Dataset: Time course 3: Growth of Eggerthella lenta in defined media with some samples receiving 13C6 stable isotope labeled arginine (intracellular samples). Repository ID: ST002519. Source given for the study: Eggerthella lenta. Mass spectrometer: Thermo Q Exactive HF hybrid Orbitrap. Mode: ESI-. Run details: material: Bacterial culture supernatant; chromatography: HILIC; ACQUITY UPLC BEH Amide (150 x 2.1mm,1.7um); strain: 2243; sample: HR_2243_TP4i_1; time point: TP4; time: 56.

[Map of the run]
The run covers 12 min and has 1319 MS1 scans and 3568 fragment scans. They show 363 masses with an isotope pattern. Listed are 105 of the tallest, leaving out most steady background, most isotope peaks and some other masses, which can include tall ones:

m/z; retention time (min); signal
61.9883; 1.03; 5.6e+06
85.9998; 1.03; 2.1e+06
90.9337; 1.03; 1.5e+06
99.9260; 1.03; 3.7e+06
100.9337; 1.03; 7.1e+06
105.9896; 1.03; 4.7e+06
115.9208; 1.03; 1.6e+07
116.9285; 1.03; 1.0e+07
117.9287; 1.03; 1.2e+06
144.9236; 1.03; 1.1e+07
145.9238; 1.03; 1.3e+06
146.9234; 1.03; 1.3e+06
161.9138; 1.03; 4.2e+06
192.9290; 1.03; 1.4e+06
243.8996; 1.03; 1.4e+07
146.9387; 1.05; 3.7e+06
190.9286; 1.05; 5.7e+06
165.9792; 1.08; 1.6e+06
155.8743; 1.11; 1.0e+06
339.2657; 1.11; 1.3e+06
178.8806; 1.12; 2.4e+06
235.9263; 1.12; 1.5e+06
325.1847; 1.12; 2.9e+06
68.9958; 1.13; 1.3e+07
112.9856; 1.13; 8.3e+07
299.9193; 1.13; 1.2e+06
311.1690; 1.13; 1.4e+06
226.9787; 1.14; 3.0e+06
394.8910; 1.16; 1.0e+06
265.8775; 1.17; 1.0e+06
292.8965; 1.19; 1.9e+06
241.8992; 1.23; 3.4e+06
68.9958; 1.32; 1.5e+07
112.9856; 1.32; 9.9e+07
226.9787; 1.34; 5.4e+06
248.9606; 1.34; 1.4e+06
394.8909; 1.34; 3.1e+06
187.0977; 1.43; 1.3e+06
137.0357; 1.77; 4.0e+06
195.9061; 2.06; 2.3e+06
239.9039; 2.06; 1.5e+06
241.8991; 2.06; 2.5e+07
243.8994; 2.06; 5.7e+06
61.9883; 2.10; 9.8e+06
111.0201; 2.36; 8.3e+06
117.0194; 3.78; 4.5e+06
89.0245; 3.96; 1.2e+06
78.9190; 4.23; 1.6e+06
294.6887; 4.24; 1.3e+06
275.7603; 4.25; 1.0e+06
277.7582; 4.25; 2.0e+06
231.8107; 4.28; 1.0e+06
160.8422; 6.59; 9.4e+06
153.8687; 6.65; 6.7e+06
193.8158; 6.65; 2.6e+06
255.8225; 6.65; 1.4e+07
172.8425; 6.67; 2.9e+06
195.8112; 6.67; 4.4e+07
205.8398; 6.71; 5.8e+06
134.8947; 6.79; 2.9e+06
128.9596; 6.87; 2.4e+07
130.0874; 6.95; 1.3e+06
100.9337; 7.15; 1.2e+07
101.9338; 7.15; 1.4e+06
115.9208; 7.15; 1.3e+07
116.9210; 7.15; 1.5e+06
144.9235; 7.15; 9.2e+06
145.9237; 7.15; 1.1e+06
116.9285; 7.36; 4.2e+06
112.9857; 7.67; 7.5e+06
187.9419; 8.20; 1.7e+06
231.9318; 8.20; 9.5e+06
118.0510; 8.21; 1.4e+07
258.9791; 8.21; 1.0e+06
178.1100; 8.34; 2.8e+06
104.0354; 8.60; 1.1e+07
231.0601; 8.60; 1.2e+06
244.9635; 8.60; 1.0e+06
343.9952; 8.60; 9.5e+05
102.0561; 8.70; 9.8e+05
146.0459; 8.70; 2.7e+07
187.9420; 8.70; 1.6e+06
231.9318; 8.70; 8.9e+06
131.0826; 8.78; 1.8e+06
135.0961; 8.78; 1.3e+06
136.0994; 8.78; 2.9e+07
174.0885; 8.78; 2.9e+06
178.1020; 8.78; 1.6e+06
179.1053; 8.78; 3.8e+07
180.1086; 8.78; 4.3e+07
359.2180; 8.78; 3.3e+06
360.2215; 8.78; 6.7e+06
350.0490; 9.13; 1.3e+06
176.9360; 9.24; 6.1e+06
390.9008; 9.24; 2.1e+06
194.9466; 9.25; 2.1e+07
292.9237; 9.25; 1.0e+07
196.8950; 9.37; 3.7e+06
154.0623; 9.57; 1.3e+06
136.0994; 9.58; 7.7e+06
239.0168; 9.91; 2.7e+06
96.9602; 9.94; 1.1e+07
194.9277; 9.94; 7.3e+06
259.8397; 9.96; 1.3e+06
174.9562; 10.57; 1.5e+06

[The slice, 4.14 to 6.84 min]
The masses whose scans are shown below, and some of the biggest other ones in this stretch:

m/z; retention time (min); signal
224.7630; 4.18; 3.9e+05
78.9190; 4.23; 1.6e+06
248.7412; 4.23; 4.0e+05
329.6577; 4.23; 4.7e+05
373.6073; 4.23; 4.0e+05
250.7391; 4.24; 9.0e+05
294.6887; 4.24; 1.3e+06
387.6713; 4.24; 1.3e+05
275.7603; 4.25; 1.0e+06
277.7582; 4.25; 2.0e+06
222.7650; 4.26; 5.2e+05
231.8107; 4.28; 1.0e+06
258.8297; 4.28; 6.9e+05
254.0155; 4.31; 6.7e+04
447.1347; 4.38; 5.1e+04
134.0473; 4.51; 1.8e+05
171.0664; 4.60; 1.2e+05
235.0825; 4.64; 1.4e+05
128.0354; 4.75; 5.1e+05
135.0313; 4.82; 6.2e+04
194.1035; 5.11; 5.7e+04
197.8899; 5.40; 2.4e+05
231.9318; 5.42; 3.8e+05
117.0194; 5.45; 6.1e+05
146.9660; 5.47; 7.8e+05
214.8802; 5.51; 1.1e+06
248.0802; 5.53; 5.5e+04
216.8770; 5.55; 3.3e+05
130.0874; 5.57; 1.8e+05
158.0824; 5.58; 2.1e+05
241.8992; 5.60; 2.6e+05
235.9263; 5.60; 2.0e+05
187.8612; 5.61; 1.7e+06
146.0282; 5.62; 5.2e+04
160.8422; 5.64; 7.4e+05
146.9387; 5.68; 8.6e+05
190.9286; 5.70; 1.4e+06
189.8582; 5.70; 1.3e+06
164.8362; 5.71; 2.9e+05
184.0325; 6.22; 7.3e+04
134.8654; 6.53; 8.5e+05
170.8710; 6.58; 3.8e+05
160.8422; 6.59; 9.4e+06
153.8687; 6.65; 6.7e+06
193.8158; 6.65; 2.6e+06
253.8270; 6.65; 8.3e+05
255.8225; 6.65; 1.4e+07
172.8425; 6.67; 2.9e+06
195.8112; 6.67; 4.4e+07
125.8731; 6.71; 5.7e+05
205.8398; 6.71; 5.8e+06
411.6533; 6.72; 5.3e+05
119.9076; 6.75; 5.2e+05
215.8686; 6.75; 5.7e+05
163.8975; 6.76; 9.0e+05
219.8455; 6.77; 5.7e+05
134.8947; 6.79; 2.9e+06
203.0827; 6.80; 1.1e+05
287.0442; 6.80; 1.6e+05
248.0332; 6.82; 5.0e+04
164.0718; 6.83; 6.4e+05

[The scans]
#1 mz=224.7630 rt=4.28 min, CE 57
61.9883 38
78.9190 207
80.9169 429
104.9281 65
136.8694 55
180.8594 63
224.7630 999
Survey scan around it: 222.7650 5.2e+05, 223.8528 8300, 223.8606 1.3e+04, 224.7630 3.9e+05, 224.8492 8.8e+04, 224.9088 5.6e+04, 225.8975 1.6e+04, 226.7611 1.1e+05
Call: Likely inorganic or metal-containing ion. (p = 0.80)

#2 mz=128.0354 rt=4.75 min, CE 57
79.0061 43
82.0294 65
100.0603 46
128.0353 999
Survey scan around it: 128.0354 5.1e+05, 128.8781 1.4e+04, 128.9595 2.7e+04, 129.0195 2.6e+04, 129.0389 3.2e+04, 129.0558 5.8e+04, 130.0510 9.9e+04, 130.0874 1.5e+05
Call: The ion is C5H6NO3-. (p = 1.00).
Annotated peaks: 79.0061 C4HNO-•; 82.0294 C4H4NO- loss of CH2O2; 128.0353 precursor

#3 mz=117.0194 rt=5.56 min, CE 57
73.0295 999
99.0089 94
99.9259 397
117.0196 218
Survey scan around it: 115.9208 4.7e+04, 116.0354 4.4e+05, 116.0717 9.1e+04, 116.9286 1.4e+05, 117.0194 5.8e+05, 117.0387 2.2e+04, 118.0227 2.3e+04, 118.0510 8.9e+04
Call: Likely Succinic acid, O=C(O)CCC(=O)O (C4H6O4, [M-H]-). (p = 0.75).
Possible structures for C4H6O4 [M-H]- (probability): Succinic acid, O=C(O)CCC(=O)O: 0.75; something else: 0.25
Annotated peaks: 73.0295 C3H5O2- loss of CO2; 99.0089 C4H3O3- loss of H2O; 117.0196 precursor

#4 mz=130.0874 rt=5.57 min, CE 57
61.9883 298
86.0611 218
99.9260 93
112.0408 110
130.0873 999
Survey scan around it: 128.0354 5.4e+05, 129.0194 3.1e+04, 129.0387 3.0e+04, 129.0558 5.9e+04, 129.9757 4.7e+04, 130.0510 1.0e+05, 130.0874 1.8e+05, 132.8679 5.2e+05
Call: The ion is C6H12NO2-.

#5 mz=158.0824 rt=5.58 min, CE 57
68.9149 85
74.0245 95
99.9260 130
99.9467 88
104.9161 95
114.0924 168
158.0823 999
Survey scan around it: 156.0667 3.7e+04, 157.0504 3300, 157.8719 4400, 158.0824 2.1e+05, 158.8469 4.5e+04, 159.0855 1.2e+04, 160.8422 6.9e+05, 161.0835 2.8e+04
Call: [M-H]- of C7H13NO3; best candidate, uncertain: 2-methylbutyrylglycine, CCC(C)C(=O)NCC(=O)O.

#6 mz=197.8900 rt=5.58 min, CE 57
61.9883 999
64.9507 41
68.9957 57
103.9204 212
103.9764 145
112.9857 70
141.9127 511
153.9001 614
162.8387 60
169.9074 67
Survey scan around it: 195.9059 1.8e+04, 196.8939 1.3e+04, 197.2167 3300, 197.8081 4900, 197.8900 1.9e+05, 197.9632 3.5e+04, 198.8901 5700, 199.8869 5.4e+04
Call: Likely inorganic or metal-containing ion. (p = 0.80)

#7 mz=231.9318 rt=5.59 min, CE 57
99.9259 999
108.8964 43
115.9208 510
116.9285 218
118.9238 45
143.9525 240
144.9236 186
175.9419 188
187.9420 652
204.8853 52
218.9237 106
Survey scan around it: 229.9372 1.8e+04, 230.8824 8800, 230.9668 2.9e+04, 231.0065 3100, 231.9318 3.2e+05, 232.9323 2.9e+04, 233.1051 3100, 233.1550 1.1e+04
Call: Likely inorganic or metal-containing ion. (p = 0.80)

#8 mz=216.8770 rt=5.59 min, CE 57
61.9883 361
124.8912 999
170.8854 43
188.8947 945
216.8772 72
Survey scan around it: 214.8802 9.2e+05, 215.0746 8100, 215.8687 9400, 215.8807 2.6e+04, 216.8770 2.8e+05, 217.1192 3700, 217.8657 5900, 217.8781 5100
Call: Likely inorganic or metal-containing ion. (p = 0.80)

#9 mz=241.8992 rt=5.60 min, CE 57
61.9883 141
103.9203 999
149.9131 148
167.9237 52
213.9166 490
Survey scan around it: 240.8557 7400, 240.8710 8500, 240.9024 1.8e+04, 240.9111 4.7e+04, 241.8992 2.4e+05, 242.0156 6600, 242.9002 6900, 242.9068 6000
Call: Likely inorganic or metal-containing ion. (p = 0.80)

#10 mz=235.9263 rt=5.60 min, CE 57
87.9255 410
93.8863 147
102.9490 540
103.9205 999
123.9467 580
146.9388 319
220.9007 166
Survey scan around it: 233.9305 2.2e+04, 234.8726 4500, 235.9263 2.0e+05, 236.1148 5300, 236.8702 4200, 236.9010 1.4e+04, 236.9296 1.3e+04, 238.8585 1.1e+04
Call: Likely inorganic or metal-containing ion. (p = 0.80)

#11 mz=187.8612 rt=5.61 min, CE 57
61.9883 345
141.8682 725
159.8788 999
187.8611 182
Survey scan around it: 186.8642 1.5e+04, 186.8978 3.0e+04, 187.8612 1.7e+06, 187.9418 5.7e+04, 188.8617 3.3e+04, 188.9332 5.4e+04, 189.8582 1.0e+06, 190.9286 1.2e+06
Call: Likely inorganic or metal-containing ion. (p = 0.80)

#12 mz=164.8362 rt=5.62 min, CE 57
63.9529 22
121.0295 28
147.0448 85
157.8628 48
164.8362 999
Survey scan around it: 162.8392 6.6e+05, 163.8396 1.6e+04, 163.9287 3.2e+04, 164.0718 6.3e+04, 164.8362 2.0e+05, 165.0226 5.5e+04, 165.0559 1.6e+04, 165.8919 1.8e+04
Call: Likely inorganic or metal-containing ion. This scan alone may not settle the call. (p = 0.78)

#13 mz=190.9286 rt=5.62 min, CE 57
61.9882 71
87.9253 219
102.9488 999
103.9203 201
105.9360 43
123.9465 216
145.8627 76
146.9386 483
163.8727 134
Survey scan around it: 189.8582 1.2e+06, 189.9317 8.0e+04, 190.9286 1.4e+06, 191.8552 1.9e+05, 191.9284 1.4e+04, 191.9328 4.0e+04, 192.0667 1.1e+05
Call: Likely inorganic or metal-containing ion. (p = 0.80)

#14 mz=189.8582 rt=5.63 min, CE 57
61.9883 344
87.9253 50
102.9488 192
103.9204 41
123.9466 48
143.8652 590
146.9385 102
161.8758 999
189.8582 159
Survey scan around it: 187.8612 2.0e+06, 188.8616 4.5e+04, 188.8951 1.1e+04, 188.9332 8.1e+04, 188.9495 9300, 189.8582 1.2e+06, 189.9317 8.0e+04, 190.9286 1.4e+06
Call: Likely inorganic or metal-containing ion. (p = 0.80)

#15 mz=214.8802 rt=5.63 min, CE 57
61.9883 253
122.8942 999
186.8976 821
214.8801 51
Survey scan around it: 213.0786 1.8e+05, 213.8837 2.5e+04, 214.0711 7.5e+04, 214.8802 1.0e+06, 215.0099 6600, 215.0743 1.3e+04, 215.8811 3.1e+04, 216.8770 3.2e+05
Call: Likely inorganic or metal-containing ion. (p = 0.80)

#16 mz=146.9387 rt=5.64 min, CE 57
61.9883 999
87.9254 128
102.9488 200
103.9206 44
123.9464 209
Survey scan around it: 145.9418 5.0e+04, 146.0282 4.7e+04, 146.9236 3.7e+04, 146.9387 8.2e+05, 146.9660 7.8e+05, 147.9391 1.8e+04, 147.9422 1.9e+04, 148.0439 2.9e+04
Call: Likely inorganic or metal-containing ion. (p = 0.80) The spectrum may be mixed.

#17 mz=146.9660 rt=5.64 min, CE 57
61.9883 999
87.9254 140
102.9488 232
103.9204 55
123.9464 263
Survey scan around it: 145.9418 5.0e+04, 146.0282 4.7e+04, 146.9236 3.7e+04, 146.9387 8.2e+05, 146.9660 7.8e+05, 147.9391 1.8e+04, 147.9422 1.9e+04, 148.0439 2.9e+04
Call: Likely inorganic or metal-containing ion. (p = 0.80) The spectrum may be mixed.

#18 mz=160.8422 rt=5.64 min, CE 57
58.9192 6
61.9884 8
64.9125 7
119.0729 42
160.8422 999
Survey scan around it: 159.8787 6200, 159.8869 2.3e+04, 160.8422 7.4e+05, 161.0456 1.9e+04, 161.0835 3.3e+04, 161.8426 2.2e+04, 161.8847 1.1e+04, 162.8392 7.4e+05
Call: Likely inorganic or metal-containing ion. This scan alone may not settle the call. (p = 0.78)

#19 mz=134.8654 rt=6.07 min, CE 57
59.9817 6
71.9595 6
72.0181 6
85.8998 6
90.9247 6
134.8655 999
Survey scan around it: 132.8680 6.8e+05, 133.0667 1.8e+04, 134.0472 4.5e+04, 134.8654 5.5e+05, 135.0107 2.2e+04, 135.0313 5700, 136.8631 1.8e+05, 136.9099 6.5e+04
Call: Likely inorganic or metal-containing ion. (p = 0.65)

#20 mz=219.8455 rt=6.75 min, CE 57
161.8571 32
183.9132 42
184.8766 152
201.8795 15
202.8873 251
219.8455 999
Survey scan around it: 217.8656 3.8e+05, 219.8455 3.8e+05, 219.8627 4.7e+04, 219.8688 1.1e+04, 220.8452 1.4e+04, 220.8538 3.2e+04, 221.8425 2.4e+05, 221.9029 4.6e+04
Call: Likely inorganic or metal-containing ion. (p = 0.80)

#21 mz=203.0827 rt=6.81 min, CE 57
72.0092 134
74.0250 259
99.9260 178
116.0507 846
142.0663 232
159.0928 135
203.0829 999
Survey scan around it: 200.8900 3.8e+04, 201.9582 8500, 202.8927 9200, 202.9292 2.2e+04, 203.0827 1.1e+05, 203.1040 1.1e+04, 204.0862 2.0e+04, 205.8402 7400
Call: Tryptophan, C11H12N2O2, [M-H]-, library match (level 2). SMILES OC(=O)C(N)Cc1c[nH]c2ccccc12.
Annotated peaks: 72.0092 C2H2NO2-; 74.0250 C2H4NO2- glycinate; 116.0507 C8H6N- (piece *c1c[nH]c2ccccc12); 142.0663 C10H8N- loss of CH3NO2; 159.0928 C10H11N2- loss of CO2; 203.0829 precursor

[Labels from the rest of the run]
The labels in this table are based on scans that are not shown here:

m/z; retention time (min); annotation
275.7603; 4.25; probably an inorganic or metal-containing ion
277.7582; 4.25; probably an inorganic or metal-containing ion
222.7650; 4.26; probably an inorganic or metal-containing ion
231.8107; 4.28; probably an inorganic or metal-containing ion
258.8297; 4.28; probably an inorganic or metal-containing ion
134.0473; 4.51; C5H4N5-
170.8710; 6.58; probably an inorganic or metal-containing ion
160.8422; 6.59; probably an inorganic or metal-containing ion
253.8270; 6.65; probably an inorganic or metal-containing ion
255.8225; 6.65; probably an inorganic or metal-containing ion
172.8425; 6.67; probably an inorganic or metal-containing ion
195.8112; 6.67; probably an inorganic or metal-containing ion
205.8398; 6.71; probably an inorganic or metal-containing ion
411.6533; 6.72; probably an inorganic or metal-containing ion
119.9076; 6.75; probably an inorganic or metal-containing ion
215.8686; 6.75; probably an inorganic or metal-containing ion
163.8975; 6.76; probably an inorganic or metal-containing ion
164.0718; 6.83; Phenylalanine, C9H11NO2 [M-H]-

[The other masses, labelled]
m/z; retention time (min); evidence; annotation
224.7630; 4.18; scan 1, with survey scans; probably an isotope peak of 222.7650
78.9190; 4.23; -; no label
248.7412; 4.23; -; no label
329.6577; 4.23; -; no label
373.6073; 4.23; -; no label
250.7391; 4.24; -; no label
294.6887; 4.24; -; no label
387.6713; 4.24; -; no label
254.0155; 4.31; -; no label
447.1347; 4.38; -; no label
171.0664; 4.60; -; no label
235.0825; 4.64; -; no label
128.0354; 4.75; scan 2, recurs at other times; C5H6NO3- (perhaps background, or a peak's tail)
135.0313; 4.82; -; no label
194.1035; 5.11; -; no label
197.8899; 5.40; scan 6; probably an inorganic or metal-containing ion
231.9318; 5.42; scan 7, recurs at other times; probably an inorganic or metal-containing ion (perhaps background, or a peak's tail)
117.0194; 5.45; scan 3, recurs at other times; likely Succinic acid, C4H6O4 [M-H]- (perhaps background, or a peak's tail)
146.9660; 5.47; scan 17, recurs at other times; probably an inorganic or metal-containing ion (perhaps background, or a peak's tail)
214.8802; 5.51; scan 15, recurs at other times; probably an inorganic or metal-containing ion (perhaps background, or a peak's tail)
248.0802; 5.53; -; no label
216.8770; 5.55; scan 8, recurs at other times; probably an inorganic or metal-containing ion (perhaps background, or a peak's tail)
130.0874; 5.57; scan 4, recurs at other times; probably C6H12NO2- (perhaps background, or a peak's tail)
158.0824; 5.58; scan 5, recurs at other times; tentatively 2-methylbutyrylglycine, C7H13NO3 [M-H]- (perhaps background, or a peak's tail)
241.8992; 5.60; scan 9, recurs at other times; probably an inorganic or metal-containing ion (perhaps background, or a peak's tail)
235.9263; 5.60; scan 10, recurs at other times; probably an inorganic or metal-containing ion (perhaps background, or a peak's tail)
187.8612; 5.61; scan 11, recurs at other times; probably an inorganic or metal-containing ion (perhaps background, or a peak's tail)
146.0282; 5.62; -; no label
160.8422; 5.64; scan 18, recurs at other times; probably an inorganic or metal-containing ion (perhaps background, or a peak's tail)
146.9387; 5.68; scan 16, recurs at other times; probably an inorganic or metal-containing ion (perhaps background, or a peak's tail)
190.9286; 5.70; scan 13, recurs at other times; probably an inorganic or metal-containing ion (perhaps background, or a peak's tail)
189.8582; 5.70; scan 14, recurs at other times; probably an inorganic or metal-containing ion (perhaps background, or a peak's tail)
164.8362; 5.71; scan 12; probably an inorganic or metal-containing ion
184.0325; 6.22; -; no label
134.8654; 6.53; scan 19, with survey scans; probably an isotope peak of 132.8680
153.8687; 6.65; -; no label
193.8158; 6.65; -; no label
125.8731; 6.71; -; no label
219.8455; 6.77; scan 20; probably an inorganic or metal-containing ion
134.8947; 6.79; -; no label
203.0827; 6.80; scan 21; putatively Tryptophan, C11H12N2O2 [M-H]-
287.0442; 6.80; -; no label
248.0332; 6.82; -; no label